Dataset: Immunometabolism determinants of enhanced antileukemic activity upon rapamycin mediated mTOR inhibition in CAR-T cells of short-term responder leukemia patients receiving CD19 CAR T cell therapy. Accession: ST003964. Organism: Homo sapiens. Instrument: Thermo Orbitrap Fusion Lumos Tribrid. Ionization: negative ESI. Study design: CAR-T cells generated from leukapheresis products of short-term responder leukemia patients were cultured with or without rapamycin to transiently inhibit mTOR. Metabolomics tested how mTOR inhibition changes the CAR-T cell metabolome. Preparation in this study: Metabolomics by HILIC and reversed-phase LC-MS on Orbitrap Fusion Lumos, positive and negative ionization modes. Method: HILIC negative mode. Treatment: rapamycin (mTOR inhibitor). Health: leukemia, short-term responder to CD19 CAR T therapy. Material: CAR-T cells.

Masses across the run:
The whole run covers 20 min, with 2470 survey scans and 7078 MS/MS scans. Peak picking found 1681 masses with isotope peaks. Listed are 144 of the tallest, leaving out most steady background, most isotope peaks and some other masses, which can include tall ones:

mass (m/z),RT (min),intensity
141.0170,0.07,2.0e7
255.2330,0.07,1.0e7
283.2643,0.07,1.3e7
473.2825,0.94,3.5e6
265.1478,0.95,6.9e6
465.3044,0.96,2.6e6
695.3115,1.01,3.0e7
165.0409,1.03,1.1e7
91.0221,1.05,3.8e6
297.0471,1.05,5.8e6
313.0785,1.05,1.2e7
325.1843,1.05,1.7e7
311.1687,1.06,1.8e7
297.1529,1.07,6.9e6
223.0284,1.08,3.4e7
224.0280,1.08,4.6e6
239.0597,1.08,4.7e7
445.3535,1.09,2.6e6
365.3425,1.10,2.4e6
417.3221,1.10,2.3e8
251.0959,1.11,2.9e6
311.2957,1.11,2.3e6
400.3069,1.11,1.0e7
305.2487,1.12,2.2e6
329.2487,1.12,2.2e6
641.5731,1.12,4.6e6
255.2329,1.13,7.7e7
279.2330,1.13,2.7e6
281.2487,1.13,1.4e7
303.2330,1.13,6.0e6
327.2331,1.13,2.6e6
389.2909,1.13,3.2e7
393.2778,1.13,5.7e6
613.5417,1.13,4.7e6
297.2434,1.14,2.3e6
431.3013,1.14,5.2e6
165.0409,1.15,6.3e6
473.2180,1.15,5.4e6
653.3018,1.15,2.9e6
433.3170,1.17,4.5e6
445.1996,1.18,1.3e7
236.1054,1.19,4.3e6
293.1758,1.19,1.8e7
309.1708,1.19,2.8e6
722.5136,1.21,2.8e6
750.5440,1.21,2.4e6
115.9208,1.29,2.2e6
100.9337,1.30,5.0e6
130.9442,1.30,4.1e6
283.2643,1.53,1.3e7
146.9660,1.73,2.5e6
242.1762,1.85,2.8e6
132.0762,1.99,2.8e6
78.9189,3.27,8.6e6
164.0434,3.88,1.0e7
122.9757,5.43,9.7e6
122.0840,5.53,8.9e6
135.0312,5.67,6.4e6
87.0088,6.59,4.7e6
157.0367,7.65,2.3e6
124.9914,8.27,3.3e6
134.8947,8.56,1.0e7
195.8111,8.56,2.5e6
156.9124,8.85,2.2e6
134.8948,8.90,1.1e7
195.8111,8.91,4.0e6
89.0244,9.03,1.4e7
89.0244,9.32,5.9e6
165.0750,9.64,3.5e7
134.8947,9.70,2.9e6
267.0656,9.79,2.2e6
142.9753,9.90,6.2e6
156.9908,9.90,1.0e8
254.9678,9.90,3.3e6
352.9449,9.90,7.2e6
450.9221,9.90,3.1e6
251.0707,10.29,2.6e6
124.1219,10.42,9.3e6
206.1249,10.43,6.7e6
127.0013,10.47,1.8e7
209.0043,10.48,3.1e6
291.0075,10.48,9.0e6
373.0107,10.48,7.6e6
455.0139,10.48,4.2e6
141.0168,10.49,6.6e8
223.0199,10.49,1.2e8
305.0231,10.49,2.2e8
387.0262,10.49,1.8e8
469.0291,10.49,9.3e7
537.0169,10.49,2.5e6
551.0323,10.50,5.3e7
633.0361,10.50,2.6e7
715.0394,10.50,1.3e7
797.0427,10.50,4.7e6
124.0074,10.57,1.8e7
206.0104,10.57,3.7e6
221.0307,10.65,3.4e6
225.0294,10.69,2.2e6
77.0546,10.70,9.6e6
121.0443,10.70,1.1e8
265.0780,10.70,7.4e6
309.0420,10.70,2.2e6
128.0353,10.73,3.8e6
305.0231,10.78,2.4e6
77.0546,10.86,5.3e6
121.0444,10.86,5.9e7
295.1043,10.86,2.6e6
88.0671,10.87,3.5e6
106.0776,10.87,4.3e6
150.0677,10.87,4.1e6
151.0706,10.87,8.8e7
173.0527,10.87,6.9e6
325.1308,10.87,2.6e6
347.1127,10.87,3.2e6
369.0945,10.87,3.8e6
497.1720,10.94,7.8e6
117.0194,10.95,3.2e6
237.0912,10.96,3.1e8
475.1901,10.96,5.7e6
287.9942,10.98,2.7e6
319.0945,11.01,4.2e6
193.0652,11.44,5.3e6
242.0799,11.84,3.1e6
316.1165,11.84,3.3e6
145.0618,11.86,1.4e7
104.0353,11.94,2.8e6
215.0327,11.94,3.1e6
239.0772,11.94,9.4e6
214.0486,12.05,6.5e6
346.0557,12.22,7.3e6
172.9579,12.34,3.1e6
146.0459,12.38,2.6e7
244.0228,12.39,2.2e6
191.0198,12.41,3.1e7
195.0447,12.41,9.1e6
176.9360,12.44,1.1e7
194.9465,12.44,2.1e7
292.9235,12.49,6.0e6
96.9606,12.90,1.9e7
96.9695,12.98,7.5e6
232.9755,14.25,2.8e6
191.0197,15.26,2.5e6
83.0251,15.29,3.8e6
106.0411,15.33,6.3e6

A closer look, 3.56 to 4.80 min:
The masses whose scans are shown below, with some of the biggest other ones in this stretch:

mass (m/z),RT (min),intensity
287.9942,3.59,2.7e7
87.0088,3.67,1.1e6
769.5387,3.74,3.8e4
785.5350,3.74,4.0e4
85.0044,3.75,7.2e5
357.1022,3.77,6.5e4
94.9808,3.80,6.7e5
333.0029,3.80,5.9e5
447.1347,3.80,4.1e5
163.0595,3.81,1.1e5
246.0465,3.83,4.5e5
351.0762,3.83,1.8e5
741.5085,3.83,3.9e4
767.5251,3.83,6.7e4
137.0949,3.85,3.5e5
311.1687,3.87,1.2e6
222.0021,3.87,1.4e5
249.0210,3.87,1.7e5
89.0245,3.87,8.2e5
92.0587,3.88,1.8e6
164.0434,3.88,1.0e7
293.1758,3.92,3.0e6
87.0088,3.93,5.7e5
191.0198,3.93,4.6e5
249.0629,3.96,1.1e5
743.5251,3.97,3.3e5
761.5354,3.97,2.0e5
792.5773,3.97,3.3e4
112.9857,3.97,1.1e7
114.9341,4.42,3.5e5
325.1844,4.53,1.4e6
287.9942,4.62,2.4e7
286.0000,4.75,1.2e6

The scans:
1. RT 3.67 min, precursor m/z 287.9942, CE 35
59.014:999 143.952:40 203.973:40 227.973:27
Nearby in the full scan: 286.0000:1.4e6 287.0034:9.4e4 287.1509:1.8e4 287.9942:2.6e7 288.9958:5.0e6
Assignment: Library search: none. Tentative formulas, best first: C8H8N3O5P2-, score 0.32. Fragments with one fitting formula: 59.014 C2H3O2-.

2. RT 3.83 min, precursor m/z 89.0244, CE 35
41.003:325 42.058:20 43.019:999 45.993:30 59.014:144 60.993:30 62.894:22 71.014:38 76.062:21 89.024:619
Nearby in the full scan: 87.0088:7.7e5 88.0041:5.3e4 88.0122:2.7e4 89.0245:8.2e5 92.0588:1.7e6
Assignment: Ion formula C3H5O3-; adduct and structure open.
Annotated peaks: 89.024 precursor | 59.014 C2H3O2- loss of CH2O | 43.019 C2H3O- loss of CH2O2 | 41.003 C2HO- loss of CH4O2

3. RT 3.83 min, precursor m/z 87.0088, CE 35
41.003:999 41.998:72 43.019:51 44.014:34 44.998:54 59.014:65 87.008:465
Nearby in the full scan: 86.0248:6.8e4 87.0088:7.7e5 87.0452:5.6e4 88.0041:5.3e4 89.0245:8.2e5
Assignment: Ion formula C3H3O3-; adduct and structure open.
Annotated peaks: 87.008 precursor | 59.014 C2H3O2- loss of CO | 44.998 CHO2- loss of C2H2O | 43.019 C2H3O- loss of CO2 | 41.003 C2HO- loss of CH2O2

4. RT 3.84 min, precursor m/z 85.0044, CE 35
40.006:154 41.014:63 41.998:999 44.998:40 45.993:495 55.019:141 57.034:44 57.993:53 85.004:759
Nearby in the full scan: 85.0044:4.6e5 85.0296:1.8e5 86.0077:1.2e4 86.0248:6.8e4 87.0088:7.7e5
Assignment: Ion formula C2HN2O2-; adduct and structure open.
Annotated peaks: 85.004 precursor | 57.993 CNO2- loss of HCN | 44.998 CHO2- loss of CN2 | 41.998 CNO- loss of HNCO

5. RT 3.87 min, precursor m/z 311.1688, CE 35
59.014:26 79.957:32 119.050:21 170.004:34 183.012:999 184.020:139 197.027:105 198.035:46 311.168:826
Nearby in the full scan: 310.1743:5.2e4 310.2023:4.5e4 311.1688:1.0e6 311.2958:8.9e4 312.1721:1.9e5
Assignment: Likely formula C17H28O3S ([M-H]-, ion C17H27O3S-). Class: Benzene and substituted derivatives.
Annotated peaks: 311.168 precursor | 197.027 C9H9O3S- | 184.020 C8H8O3S-• | 183.012 C8H7O3S-
Candidates for C17H28O3S [M-H]-, with the chance of each: 4-undecan-3-ylbenzenesulfonic acid, CCCCCCCCC(CC)c1ccc(S(=O)(=O)O)cc1: 0.13 | 4-undecan-6-ylbenzenesulfonic acid, CCCCCC(CCCCC)c1ccc(S(=O)(=O)O)cc1: 0.11 | C11-LAS, CCCCCCC(CCCC)c1ccc(S(=O)(=O)O)cc1: 0.07 | 4-undecan-2-ylbenzenesulfonic acid, CCCCCCCCCC(C)c1ccc(S(=O)(=O)O)cc1: 0.07 | not listed: 0.62

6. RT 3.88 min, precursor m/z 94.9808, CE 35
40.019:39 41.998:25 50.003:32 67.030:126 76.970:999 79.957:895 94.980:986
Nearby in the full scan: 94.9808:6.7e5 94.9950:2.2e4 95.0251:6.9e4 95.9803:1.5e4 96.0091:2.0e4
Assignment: Ion formula CH3O3S-; adduct and structure open. Possibly formed in the source.
Annotated peaks: 94.980 precursor | 76.970 CHO2S- loss of H2O

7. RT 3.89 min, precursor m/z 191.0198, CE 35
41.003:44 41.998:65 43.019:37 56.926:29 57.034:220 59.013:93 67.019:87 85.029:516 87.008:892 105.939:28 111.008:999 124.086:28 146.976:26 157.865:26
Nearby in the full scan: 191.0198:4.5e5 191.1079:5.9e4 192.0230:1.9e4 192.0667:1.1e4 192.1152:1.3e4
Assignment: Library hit: Citric acid; C6H8O7; [M-H]-; O=C(O)CC(O)(CC(=O)O)C(=O)O. Compound class: Organic acids and derivatives > Carboxylic acids and derivatives.
Annotated peaks: 111.008 C5H3O3- loss of CH4O4 | 87.008 C3H3O3- | 85.029 C4H5O2- | 67.019 C4H3O- | 59.013 C2H3O2- acetate or sugar cross-ring ion | 57.034 C3H5O-

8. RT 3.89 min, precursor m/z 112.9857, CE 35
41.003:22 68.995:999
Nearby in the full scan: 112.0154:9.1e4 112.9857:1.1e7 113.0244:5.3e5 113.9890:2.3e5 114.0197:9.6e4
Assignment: Likely formula C2HF3O2 ([M-H]-, ion C2F3O2-). Class: Carboxylic acids and derivatives.
Annotated peaks: 68.995 CF3- loss of CO2
Candidates for C2HF3O2 [M-H]-, with the chance of each: Trifluoroacetic acid, O=C(O)C(F)(F)F: 0.52 | not listed: 0.48

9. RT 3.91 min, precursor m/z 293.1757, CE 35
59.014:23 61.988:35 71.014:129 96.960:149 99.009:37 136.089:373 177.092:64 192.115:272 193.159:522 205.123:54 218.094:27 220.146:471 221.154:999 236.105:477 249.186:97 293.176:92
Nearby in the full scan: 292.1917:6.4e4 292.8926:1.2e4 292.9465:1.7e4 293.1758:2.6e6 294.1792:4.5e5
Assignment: Formula only (level 4): ion C17H25O4-; adduct uncertain.
Annotated peaks: 293.176 precursor | 249.186 C16H25O2- loss of CO2 | 236.105 C13H16O4-• | 221.154 C14H21O2- loss of C3H4O2 | 220.146 C14H20O2-• | 205.123 C13H17O2- loss of C4H8O2 | 193.159 C13H21O- | 192.115 C12H16O2-• | 177.092 C11H13O2- | 136.089 C9H12O-• | 71.014 C3H3O2-

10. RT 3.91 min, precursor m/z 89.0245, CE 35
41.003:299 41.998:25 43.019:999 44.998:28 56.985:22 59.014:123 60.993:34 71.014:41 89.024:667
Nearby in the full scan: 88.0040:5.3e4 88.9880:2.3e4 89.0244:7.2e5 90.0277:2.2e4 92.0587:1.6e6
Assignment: Ion formula C3H5O3-; adduct and structure open.
Annotated peaks: 89.024 precursor | 71.014 C3H3O2- loss of H2O | 59.014 C2H3O2- loss of CH2O | 43.019 C2H3O- loss of CH2O2 | 41.003 C2HO- loss of CH4O2

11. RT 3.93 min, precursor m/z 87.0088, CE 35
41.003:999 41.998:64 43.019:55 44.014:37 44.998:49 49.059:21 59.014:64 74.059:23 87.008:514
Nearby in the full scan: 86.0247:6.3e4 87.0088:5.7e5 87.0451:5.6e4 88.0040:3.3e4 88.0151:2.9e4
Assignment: Ion formula C3H3O3-; adduct and structure open.
Annotated peaks: 87.008 precursor | 59.014 C2H3O2- loss of CO | 44.998 CHO2- loss of C2H2O | 43.019 C2H3O- loss of CO2 | 41.003 C2HO- loss of CH2O2

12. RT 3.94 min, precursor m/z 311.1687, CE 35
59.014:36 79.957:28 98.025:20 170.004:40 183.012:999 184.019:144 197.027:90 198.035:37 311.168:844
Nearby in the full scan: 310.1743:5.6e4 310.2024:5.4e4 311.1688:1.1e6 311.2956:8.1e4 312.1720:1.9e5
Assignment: Likely formula C17H28O3S ([M-H]-, ion C17H27O3S-). Class: Benzene and substituted derivatives.
Annotated peaks: 311.168 precursor | 197.027 C9H9O3S- | 184.019 C8H8O3S-• | 183.012 C8H7O3S-
Candidates for C17H28O3S [M-H]-, with the chance of each: 4-undecan-3-ylbenzenesulfonic acid, CCCCCCCCC(CC)c1ccc(S(=O)(=O)O)cc1: 0.13 | 4-undecan-6-ylbenzenesulfonic acid, CCCCCC(CCCCC)c1ccc(S(=O)(=O)O)cc1: 0.11 | C11-LAS, CCCCCCC(CCCC)c1ccc(S(=O)(=O)O)cc1: 0.07 | 4-undecan-2-ylbenzenesulfonic acid, CCCCCCCCCC(C)c1ccc(S(=O)(=O)O)cc1: 0.07 | not listed: 0.62

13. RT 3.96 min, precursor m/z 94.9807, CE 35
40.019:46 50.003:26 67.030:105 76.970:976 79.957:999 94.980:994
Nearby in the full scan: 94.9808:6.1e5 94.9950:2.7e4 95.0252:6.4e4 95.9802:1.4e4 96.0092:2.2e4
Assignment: Ion formula CH3O3S-; adduct and structure open. Possibly formed in the source.
Annotated peaks: 94.980 precursor | 76.970 CHO2S- loss of H2O

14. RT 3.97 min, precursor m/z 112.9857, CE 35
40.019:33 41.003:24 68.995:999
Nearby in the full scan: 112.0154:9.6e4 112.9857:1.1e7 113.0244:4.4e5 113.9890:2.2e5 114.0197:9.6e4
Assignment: Likely formula C2HF3O2 ([M-H]-, ion C2F3O2-). Class: Carboxylic acids and derivatives.
Annotated peaks: 68.995 CF3- loss of CO2
Candidates for C2HF3O2 [M-H]-, with the chance of each: Trifluoroacetic acid, O=C(O)C(F)(F)F: 0.52 | not listed: 0.48

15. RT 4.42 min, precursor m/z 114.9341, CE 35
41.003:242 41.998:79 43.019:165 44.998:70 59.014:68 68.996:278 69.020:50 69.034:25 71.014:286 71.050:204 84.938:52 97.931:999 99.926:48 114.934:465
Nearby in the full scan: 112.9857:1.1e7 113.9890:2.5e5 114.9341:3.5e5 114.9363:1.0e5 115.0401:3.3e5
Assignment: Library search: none. No formula scored well. The spectrum may be mixed.

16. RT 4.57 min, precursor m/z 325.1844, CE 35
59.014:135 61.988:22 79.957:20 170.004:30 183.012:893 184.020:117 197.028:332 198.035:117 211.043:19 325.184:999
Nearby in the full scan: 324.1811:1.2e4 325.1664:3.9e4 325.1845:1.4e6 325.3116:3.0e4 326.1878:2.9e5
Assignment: [M-H]- of C18H30O3S; a weak lead is 4-dodecan-6-ylbenzenesulfonic acid, CCCCCCC(CCCCC)c1ccc(S(=O)(=O)O)cc1 or something close to it. Class: Benzene and substituted derivatives.
Annotated peaks: 325.184 precursor | 198.035 C9H10O3S-• | 197.028 C9H9O3S- | 184.020 C8H8O3S-• | 183.012 C8H7O3S- | 59.014 C2H3O2-

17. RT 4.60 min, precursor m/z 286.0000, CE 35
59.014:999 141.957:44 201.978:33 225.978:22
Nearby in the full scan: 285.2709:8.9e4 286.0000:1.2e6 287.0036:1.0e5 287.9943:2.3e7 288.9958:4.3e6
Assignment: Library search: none. Tentative formulas, best first: C6H10ClN3O6P-, score 0.24; C5H10N3O7P2-, score 0.18. Fragments with one fitting formula: 59.014 C2H3O2-.

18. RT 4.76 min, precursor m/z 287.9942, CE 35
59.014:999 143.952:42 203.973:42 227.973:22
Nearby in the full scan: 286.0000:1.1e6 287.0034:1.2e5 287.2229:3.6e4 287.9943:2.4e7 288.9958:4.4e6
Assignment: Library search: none. Tentative formulas, best first: C8H8N3O5P2-, score 0.32. Fragments with one fitting formula: 59.014 C2H3O2-.

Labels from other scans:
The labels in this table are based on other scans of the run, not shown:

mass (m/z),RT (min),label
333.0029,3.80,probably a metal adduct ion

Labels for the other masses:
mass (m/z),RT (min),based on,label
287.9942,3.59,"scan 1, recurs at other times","unknown (perhaps background, or a peak's tail)"
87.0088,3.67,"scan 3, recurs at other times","C3H3O3- (perhaps background, or a peak's tail)"
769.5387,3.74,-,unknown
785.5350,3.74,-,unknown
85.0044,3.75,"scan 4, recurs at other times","C2HN2O2- (perhaps background, or a peak's tail)"
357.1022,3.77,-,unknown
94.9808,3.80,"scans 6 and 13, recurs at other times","probably CH3O3S- (perhaps background, or a peak's tail)"
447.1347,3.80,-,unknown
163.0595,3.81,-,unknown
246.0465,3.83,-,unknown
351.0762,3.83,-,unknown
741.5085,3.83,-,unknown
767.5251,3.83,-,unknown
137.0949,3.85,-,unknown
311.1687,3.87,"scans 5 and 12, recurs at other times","probably C17H28O3S [M-H]- (perhaps background, or a peak's tail)"
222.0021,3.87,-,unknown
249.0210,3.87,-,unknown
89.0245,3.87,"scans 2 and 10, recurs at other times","C3H5O3- (perhaps background, or a peak's tail)"
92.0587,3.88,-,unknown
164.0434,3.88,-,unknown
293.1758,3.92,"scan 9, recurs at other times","C17H25O4- (perhaps background, or a peak's tail)"
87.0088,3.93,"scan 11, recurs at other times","C3H3O3- (perhaps background, or a peak's tail)"
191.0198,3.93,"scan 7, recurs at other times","putatively Citric acid, C6H8O7 [M-H]- (perhaps background, or a peak's tail)"
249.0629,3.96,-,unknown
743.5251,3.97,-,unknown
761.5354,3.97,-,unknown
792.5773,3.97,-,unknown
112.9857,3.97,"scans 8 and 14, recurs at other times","probably C2HF3O2 [M-H]- (perhaps background, or a peak's tail)"
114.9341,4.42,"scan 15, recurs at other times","unknown (perhaps background, or a peak's tail)"
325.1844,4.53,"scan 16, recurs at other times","tentatively 4-dodecan-6-ylbenzenesulfonic acid or an isomer, C18H30O3S [M-H]-, usually a lab contaminant (perhaps background, or a peak's tail)"
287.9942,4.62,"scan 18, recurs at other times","unknown (perhaps background, or a peak's tail)"
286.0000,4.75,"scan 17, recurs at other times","unknown (perhaps background, or a peak's tail)"